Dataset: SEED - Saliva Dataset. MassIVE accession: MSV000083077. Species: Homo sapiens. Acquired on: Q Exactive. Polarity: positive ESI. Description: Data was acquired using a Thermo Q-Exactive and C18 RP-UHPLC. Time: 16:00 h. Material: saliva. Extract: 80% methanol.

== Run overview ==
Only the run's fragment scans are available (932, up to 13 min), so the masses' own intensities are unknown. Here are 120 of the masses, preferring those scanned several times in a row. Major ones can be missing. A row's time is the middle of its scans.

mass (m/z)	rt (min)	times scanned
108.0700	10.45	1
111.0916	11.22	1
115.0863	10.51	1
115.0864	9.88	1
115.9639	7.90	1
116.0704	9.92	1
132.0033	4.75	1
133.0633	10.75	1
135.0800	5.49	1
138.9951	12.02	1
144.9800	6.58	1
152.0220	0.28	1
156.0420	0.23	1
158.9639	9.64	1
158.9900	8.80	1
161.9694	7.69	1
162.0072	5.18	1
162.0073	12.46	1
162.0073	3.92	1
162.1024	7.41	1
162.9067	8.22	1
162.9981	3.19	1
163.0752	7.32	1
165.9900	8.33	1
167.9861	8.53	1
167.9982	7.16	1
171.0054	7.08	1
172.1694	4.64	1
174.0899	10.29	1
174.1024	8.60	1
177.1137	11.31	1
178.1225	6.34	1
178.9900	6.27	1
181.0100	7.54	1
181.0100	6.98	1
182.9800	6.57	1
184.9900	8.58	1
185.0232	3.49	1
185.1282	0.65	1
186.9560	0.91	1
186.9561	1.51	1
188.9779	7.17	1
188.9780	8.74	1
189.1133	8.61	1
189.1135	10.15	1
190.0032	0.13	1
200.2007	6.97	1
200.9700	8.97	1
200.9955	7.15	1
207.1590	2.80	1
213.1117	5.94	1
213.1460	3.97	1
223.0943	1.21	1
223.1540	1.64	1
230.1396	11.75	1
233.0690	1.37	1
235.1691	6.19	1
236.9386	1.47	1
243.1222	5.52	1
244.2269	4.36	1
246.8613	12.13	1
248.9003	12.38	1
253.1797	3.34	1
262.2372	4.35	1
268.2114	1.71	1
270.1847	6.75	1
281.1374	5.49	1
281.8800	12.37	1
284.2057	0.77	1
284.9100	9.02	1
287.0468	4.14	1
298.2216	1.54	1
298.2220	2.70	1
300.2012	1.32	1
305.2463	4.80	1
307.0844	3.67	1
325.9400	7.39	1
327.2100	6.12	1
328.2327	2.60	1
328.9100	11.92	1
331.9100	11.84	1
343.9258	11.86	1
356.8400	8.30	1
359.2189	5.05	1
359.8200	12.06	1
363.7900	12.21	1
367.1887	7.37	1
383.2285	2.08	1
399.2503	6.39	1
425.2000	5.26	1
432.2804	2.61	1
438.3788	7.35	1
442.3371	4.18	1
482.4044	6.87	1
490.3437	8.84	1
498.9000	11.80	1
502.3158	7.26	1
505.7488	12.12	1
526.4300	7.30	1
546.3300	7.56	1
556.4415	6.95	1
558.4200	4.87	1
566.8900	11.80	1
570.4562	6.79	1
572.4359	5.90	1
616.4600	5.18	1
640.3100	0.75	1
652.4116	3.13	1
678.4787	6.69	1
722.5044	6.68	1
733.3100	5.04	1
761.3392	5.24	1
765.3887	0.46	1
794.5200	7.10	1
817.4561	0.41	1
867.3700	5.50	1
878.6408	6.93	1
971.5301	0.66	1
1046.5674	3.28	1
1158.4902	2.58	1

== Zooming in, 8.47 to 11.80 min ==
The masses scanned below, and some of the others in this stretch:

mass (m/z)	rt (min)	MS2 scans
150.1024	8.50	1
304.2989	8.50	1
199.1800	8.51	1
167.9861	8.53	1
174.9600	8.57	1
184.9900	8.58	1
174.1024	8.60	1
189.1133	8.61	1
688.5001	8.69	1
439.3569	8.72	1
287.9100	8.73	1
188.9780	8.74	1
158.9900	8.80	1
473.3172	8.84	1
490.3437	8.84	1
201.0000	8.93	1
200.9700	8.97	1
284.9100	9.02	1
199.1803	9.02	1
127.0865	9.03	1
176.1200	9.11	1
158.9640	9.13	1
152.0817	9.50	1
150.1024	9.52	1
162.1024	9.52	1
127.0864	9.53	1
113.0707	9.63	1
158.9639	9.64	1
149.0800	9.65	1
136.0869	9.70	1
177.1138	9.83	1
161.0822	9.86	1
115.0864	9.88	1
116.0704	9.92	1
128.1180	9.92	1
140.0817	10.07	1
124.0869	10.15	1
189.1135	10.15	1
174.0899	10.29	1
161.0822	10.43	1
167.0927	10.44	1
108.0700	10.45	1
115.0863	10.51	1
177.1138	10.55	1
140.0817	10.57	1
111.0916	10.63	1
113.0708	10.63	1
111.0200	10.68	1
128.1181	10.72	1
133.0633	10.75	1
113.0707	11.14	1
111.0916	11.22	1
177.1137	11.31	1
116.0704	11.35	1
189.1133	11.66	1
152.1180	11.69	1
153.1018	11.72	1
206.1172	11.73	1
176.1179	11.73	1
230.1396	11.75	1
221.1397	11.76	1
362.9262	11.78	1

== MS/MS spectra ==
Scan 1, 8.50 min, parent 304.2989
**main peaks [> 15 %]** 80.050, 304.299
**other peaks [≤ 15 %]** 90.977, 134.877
The ion is C21H38N+. Estimated probability 1.00. Likely class: Pyridines and derivatives.
Peaks:
  m/z 304.299 C21H38N+ precursor
  m/z 80.050 C5H6N+

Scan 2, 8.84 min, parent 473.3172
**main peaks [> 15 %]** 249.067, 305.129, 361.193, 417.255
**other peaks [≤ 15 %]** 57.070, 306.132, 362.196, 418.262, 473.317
Ion C29H46O3P+, likely [M+H]+ of C29H45O3P; structure open. Estimated probability 0.94. Likely class: Benzene and substituted derivatives.
Structure candidates for C29H45O3P [M+H]+, most likely first:
  CC(C)(C)c1ccc(OP(C)(=O)Oc2ccc(C(C)(C)C)cc2C(C)(C)C)c(C(C)(C)C)c1 0.25
  bis(2,4-ditert-butylphenyl) methyl phosphite, COP(Oc1ccc(C(C)(C)C)cc1C(C)(C)C)Oc1ccc(C(C)(C)C)cc1C(C)(C)C 0.14
  Cc1cc(C(C)(C)C)c(OP(O)Oc2ccc(C(C)(C)C)cc2C(C)(C)C)c(C(C)(C)C)c1 0.11
  none of these 0.50
Peaks:
  m/z 473.317 C29H46O3P+ precursor
  m/z 417.255 C25H38O3P+ (C4H8 lost)
  m/z 361.193 C21H30O3P+
  m/z 305.129 C17H22O3P+
  m/z 249.067 C13H14O3P+

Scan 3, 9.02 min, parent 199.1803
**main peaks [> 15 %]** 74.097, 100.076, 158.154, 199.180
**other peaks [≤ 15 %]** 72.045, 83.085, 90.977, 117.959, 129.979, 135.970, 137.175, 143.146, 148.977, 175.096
Ion C11H23N2O+, likely [M+H]+ of C11H22N2O; structure open. Estimated probability 0.97. Likely class: Organic carbonic acids and derivatives.
Structure candidates for C11H22N2O [M+H]+, most likely first:
  3-cyclohexyl-1,1-diethylurea, CCN(CC)C(=O)NC1CCCCC1 0.35
  none of these 0.65
Peaks:
  m/z 199.180 C11H23N2O+ precursor
  m/z 158.154 C9H20NO+ (C2H3N lost)
  m/z 100.076 C5H10NO+ (C6H13N lost)
  m/z 83.085 C6H11+
  m/z 74.097 C4H12N+
  m/z 72.045 C3H6NO+

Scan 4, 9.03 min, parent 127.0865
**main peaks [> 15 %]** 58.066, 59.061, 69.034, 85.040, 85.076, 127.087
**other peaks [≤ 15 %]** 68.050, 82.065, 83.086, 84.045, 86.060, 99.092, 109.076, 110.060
Ion C6H11N2O+, likely [M+H]+ of C6H10N2O; structure open. Estimated probability 0.91.
Structure candidates for C6H10N2O [M+H]+, most likely first:
  2,4-dimethyl-4,5-dihydro-1H-pyrimidin-6-one, CC1=NC(C)CC(=O)N1 0.45
  2-methyl-1,4,5,6-tetrahydro-1,3-diazepin-7-one, CC1=NCCCC(=O)N1 0.06
  none of these 0.49
Peaks:
  m/z 127.087 C6H11N2O+ precursor
  m/z 110.060 C6H8NO+ (NH3 lost)
  m/z 109.076 C6H9N2+ (H2O lost)
  m/z 99.092 C5H11N2+ (CO lost)
  m/z 86.060 C4H8NO+ (C2H3N lost)
  m/z 85.076 C4H9N2+ (C2H2O lost)
  m/z 85.040 C3H5N2O+ (C3H6 lost)
  m/z 84.045 C4H6NO+ (C2H5N lost)
  m/z 82.065 C5H8N+ (CH3NO lost)
  m/z 69.034 C4H5O+ (C2H6N2 lost)
  m/z 68.050 C4H6N+ (C2H5NO lost)
  m/z 59.061 C2H7N2+ (C4H4O lost)
  m/z 58.066 C3H8N+ (C3H3NO lost)

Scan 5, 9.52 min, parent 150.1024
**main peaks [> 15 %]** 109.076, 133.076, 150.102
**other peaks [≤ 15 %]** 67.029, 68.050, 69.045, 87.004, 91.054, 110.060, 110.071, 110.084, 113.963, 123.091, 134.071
The ion is C8H12N3+. Estimated probability 0.99.
Peaks:
  m/z 150.102 C8H12N3+ precursor
  m/z 134.071 C7H8N3+ (CH4 lost)
  m/z 133.076 C8H9N2+ (NH3 lost)
  m/z 123.091 C7H11N2+ (HCN lost)
  m/z 110.071 C5H8N3+ (C3H4 lost)
  m/z 109.076 C6H9N2+ (C2H3N lost)
  m/z 91.054 C7H7+ (CH5N3 lost)
  m/z 69.045 C3H5N2+ (C5H7N lost)
  m/z 68.050 C4H6N+ (C4H6N2 lost)
  m/z 67.029 C3H3N2+ (C5H9N lost)

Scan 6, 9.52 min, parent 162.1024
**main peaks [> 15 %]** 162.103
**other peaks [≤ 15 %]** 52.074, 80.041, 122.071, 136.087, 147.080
Ion C9H12N3+, likely [M+H]+ of C9H11N3; structure open. Estimated probability 0.96.
Structure candidates for C9H11N3 [M+H]+, most likely first:
  N,6-dimethyl-N-prop-2-ynylpyrimidin-4-amine, C#CCN(C)c1cc(C)ncn1 0.39
  N-methyl-2-methylidene-1,3-dihydrobenzimidazol-5-amine, C=C1Nc2ccc(NC)cc2N1 0.14
  5,6-dimethyl-1H-benzimidazol-2-amine, Cc1cc2nc(N)[nH]c2cc1C 0.12
  none of these 0.35
Peaks:
  m/z 162.103 C9H12N3+ precursor
  m/z 136.087 C7H10N3+ (C2H2 lost)
  m/z 122.071 C6H8N3+ (C3H4 lost)

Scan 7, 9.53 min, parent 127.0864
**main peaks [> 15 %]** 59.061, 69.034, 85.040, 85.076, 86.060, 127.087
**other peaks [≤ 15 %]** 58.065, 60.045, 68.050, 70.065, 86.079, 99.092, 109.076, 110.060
Ion C6H11N2O+, likely [M+H]+ of C6H10N2O; structure open. Estimated probability 0.91.
Structure candidates for C6H10N2O [M+H]+, most likely first:
  2,4-dimethyl-4,5-dihydro-1H-pyrimidin-6-one, CC1=NC(C)CC(=O)N1 0.45
  2-methyl-1,4,5,6-tetrahydro-1,3-diazepin-7-one, CC1=NCCCC(=O)N1 0.06
  none of these 0.49
Peaks:
  m/z 127.087 C6H11N2O+ precursor
  m/z 110.060 C6H8NO+ (NH3 lost)
  m/z 109.076 C6H9N2+ (H2O lost)
  m/z 99.092 C5H11N2+ (CO lost)
  m/z 86.060 C4H8NO+ (C2H3N lost)
  m/z 85.076 C4H9N2+ (C2H2O lost)
  m/z 85.040 C3H5N2O+ (C3H6 lost)
  m/z 70.065 C4H8N+ (C2H3NO lost)
  m/z 69.034 C4H5O+ (C2H6N2 lost)
  m/z 68.050 C4H6N+ (C2H5NO lost)
  m/z 60.045 C2H6NO+ (C4H5N lost)
  m/z 59.061 C2H7N2+ (C4H4O lost)
  m/z 58.065 C3H8N+ (C3H3NO lost)

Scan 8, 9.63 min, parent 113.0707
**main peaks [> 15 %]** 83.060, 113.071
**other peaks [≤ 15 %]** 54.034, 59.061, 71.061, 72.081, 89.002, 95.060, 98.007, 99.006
Ion C5H9N2O+, likely [M+H]+ of C5H8N2O; structure open. Estimated probability 0.94.
Peaks:
  m/z 113.071 C5H9N2O+ precursor
  m/z 83.060 C4H7N2+ (CH2O lost)
  m/z 71.061 C3H7N2+ (C2H2O lost)
  m/z 59.061 C2H7N2+ (C3H2O lost)
  m/z 54.034 C3H4N+ (C2H5NO lost)

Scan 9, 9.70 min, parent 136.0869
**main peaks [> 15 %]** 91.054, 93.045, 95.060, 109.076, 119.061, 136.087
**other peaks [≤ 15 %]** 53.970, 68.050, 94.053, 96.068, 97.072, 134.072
The ion is C7H10N3+. Estimated probability 1.00.
Peaks:
  m/z 136.087 C7H10N3+ precursor
  m/z 119.061 C7H7N2+ (NH3 lost)
  m/z 109.076 C6H9N2+ (HCN lost)
  m/z 95.060 C5H7N2+ (C2H3N lost)
  m/z 93.045 C5H5N2+ (C2H5N lost)
  m/z 68.050 C4H6N+ (C3H4N2 lost)

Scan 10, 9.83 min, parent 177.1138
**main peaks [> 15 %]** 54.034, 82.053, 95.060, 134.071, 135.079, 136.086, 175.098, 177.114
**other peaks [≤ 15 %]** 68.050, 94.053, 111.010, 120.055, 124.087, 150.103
Ion C9H13N4+, likely [M+H]+ of C9H12N4; structure open. Estimated probability 0.91.
Peaks:
  m/z 177.114 C9H13N4+ precursor
  m/z 150.103 C8H12N3+ (HCN lost)
  m/z 136.086 C7H10N3+ (C2H3N lost)
  m/z 134.071 C7H8N3+ (C2H5N lost)
  m/z 124.087 C6H10N3+ (C3H3N lost)
  m/z 120.055 C6H6N3+ (C3H7N lost)
  m/z 95.060 C5H7N2+ (C4H6N2 lost)
  m/z 68.050 C4H6N+
  m/z 54.034 C3H4N+

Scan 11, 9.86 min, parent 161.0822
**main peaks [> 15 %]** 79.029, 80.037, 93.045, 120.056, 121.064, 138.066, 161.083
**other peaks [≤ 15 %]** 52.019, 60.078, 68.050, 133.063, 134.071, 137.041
The ion is C8H9N4+. Estimated probability 1.00.
Peaks:
  m/z 161.083 C8H9N4+ precursor
  m/z 134.071 C7H8N3+ (HCN lost)
  m/z 120.056 C6H6N3+ (C2H3N lost)
  m/z 93.045 C5H5N2+ (C3H4N2 lost)
  m/z 79.029 C4H3N2+ (C4H6N2 lost)
  m/z 68.050 C4H6N+ (C4H3N3 lost)

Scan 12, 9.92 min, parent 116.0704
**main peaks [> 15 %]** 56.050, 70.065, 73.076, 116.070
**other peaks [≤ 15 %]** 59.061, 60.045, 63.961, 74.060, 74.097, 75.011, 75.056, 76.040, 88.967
C5H9NO2, seen as [M+H]+; assigned to Proline, O=C(O)C1CCCN1. Estimated probability 0.91. Likely class: Carboxylic acids and derivatives.
Structure candidates for C5H9NO2 [M+H]+, most likely first:
  Proline, O=C(O)C1CCCN1 0.91
  none of these 0.09
Peaks:
  m/z 116.070 C5H10NO2+ precursor
  m/z 74.060 C3H8NO+ (C2H2O lost)
  m/z 70.065 C4H8N+ pyrrolinium (proline/pyrrolidine immonium)
  m/z 56.050 C3H6N+ (C2H4O2 lost)

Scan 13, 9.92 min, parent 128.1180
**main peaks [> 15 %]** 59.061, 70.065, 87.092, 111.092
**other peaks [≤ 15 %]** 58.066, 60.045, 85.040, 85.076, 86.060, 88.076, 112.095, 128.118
Ion C6H14N3+, likely [M+H]+ of C6H13N3; structure open. Estimated probability 0.88.
Structure candidates for C6H13N3 [M+H]+, most likely first:
  2-(2-methyl-4,5-dihydroimidazol-1-yl)ethanamine, CC1=NCCN1CCN 0.23
  (2-methyl-1,4,5,6-tetrahydropyrimidin-6-yl)methanamine, CC1=NCCC(CN)N1 0.06
  2,6-dimethyl-1,4,5,6-tetrahydropyrimidin-4-amine, CC1=NC(N)CC(C)N1 0.04
  none of these 0.67
Peaks:
  m/z 128.118 C6H14N3+ precursor
  m/z 111.092 C6H11N2+ (NH3 lost)
  m/z 87.092 C4H11N2+ (C2H3N lost)
  m/z 85.076 C4H9N2+ (C2H5N lost)
  m/z 70.065 C4H8N+ (C2H6N2 lost)
  m/z 59.061 C2H7N2+ (C4H7N lost)
  m/z 58.066 C3H8N+ (C3H6N2 lost)

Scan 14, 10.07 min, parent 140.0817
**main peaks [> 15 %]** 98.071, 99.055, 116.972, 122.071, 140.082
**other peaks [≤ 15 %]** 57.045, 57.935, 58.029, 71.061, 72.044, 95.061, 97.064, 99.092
Ion C6H10N3O+, likely [M+H]+ of C6H9N3O; structure open. Estimated probability 0.94. Likely class: Organonitrogen compounds.
Structure candidates for C6H9N3O [M+H]+, most likely first:
  N-(2-methylpyrazol-3-yl)acetamide, CC(=O)Nc1ccnn1C 0.21
  4-Amino-5-hydroxymethyl-2-methylpyrimidine, Cc1ncc(CO)c(=N)[nH]1 0.06
  none of these 0.73
Peaks:
  m/z 140.082 C6H10N3O+ precursor
  m/z 122.071 C6H8N3+ (H2O lost)
  m/z 99.055 C4H7N2O+ (C2H3N lost)
  m/z 98.071 C4H8N3+ (C2H2O lost)
  m/z 58.029 C2H4NO+ (C4H6N2 lost)

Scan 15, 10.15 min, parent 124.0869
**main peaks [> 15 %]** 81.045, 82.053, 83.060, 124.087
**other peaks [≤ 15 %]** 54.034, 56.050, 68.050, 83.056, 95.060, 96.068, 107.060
The ion is C6H10N3+. Estimated probability 1.00.
Peaks:
  m/z 124.087 C6H10N3+ precursor
  m/z 95.060 C5H7N2+ (CH3N lost)
  m/z 83.060 C4H7N2+ (C2H3N lost)
  m/z 81.045 C4H5N2+ (C2H5N lost)
  m/z 68.050 C4H6N+ (C2H4N2 lost)
  m/z 56.050 C3H6N+ (C3H4N2 lost)
  m/z 54.034 C3H4N+ (C3H6N2 lost)

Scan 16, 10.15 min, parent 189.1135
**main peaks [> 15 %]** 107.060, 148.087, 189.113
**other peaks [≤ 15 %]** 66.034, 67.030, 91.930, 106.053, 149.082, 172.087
The ion is C10H13N4+. Estimated probability 0.99.
Peaks:
  m/z 189.113 C10H13N4+ precursor
  m/z 172.087 C10H10N3+ (NH3 lost)
  m/z 149.082 C7H9N4+ (C3H4 lost)
  m/z 148.087 C8H10N3+ (C2H3N lost)
  m/z 107.060 C6H7N2+ (C4H6N2 lost)
  m/z 67.030 C3H3N2+
  m/z 66.034 C4H4N+

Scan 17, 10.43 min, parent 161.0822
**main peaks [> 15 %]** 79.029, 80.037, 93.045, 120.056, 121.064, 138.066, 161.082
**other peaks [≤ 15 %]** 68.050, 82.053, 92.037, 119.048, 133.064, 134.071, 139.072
The ion is C8H9N4+. Estimated probability 1.00.
Peaks:
  m/z 161.082 C8H9N4+ precursor
  m/z 120.056 C6H6N3+ (C2H3N lost)
  m/z 93.045 C5H5N2+ (C3H4N2 lost)
  m/z 79.029 C4H3N2+ (C4H6N2 lost)
  m/z 68.050 C4H6N+ (C4H3N3 lost)

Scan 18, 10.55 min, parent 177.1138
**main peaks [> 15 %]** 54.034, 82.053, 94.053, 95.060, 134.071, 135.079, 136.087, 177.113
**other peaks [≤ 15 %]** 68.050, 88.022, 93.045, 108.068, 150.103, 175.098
The ion is C9H13N4+. Estimated probability 0.91.
Peaks:
  m/z 177.113 C9H13N4+ precursor
  m/z 150.103 C8H12N3+ (HCN lost)
  m/z 136.087 C7H10N3+ (C2H3N lost)
  m/z 134.071 C7H8N3+ (C2H5N lost)
  m/z 95.060 C5H7N2+ (C4H6N2 lost)
  m/z 93.045 C5H5N2+ (C4H8N2 lost)
  m/z 68.050 C4H6N+
  m/z 54.034 C3H4N+

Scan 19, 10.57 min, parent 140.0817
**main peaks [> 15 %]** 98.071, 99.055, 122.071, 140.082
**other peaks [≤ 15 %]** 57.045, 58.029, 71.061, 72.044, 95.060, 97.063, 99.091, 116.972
Ion C6H10N3O+, likely [M+H]+ of C6H9N3O; structure open. Estimated probability 0.98. Likely class: Organonitrogen compounds.
Structure candidates for C6H9N3O [M+H]+, most likely first:
  N-(1-methylpyrazol-4-yl)acetamide, CC(=O)Nc1cnn(C)c1 0.07
  N-(2-methyl-1H-imidazol-5-yl)acetamide, CC(=O)Nc1cnc(C)[nH]1 0.06
  none of these 0.87
Peaks:
  m/z 140.082 C6H10N3O+ precursor
  m/z 122.071 C6H8N3+ (H2O lost)
  m/z 99.055 C4H7N2O+ (C2H3N lost)
  m/z 98.071 C4H8N3+ (C2H2O lost)
  m/z 95.060 C5H7N2+ (CH3NO lost)
  m/z 58.029 C2H4NO+ (C4H6N2 lost)
  m/z 57.045 C2H5N2+ (C4H5NO lost)

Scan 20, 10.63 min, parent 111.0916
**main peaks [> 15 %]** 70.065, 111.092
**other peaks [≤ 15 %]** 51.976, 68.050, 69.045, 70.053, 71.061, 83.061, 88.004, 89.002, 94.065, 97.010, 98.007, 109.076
The ion is C6H11N2+. Estimated probability 1.00.
Peaks:
  m/z 111.092 C6H11N2+ precursor
  m/z 94.065 C6H8N+ (NH3 lost)
  m/z 83.061 C4H7N2+ (C2H4 lost)
  m/z 71.061 C3H7N2+ (C3H4 lost)
  m/z 70.065 C4H8N+ (C2H3N lost)
  m/z 69.045 C3H5N2+ (C3H6 lost)
  m/z 68.050 C4H6N+ (C2H5N lost)

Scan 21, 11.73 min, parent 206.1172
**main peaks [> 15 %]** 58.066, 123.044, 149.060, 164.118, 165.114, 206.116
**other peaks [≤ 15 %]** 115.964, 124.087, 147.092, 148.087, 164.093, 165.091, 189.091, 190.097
The ion is C12H16NO2+. Estimated probability 0.96.
Peaks:
  m/z 206.116 C12H16NO2+ precursor
  m/z 189.091 C12H13O2+ (NH3 lost)
  m/z 165.091 C10H13O2+ (C2H3N lost)
  m/z 149.060 C9H9O2+ (C3H7N lost)
  m/z 123.044 C7H7O2+ (C5H9N lost)
  m/z 58.066 C3H8N+

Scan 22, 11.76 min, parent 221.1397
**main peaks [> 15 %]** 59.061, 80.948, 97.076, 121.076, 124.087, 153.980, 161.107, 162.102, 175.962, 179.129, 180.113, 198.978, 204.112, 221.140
The ion is C11H17N4O+. Another ion of the same compound would help confirm this. Estimated probability 0.93.
Peaks:
  m/z 221.140 C11H17N4O+ precursor
  m/z 204.112 C11H14N3O+ (NH3 lost)
  m/z 180.113 C9H14N3O+ (C2H3N lost)
  m/z 179.129 C9H15N4+ (C2H2O lost)
  m/z 162.102 C9H12N3+ (C2H5NO lost)
  m/z 161.107 C10H13N2+ (CH4N2O lost)
  m/z 124.087 C6H10N3+ (C5H7NO lost)
  m/z 121.076 C7H9N2+
  m/z 97.076 C5H9N2+
  m/z 59.061 C2H7N2+

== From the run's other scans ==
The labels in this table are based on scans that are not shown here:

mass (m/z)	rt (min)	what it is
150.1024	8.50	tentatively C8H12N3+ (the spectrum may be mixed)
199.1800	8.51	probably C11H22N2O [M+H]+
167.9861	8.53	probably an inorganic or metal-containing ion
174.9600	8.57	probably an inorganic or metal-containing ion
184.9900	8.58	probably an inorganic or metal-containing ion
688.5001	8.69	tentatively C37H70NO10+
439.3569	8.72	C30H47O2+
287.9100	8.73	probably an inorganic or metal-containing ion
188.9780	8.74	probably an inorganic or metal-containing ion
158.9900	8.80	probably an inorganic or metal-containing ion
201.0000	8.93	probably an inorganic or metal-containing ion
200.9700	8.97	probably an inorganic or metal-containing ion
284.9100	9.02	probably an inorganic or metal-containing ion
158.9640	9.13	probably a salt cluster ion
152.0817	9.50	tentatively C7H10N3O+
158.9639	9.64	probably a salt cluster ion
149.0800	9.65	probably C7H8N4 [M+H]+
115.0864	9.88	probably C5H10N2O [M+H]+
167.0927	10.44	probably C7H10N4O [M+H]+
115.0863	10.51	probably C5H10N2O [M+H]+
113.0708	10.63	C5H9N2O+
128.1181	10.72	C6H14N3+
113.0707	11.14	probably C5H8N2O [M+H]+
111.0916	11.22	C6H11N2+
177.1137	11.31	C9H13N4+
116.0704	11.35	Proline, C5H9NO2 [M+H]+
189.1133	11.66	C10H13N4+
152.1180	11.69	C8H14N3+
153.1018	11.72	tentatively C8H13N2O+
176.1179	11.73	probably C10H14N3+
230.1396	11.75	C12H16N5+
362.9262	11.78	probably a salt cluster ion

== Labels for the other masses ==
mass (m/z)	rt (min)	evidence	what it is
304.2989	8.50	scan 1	C21H38N+
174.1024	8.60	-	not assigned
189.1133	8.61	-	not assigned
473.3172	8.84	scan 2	probably C29H45O3P [M+H]+
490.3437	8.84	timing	probably [M+NH4]+ of the molecule that gives 473.3172 (C29H45O3P)
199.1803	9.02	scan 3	probably C11H22N2O [M+H]+
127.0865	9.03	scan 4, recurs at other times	probably C6H10N2O [M+H]+ (perhaps background, or a peak's tail)
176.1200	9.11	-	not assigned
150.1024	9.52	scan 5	C8H12N3+
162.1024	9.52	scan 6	probably C9H11N3 [M+H]+
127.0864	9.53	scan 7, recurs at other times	probably C6H10N2O [M+H]+ (perhaps background, or a peak's tail)
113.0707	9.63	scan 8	probably C5H8N2O [M+H]+
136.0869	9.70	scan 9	C7H10N3+
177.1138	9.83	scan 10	probably C9H12N4 [M+H]+
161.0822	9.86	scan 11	C8H9N4+
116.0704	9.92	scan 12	Proline, C5H9NO2 [M+H]+
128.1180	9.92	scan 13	probably C6H13N3 [M+H]+
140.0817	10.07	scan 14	probably C6H9N3O [M+H]+
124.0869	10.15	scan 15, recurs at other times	C6H10N3+ (perhaps background, or a peak's tail)
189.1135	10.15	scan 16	C10H13N4+
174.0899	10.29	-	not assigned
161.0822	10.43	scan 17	C8H9N4+
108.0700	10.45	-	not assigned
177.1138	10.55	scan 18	C9H13N4+
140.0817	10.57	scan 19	probably C6H9N3O [M+H]+
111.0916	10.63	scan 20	C6H11N2+
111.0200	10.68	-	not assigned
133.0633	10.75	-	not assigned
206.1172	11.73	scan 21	C12H16NO2+
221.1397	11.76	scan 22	probably C11H17N4O+

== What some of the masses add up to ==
- At 8.84 min, 2 masses probably come from one molecule, C29H45O3P: 473.3172 [M+H]+ and 490.3437 [M+NH4]+.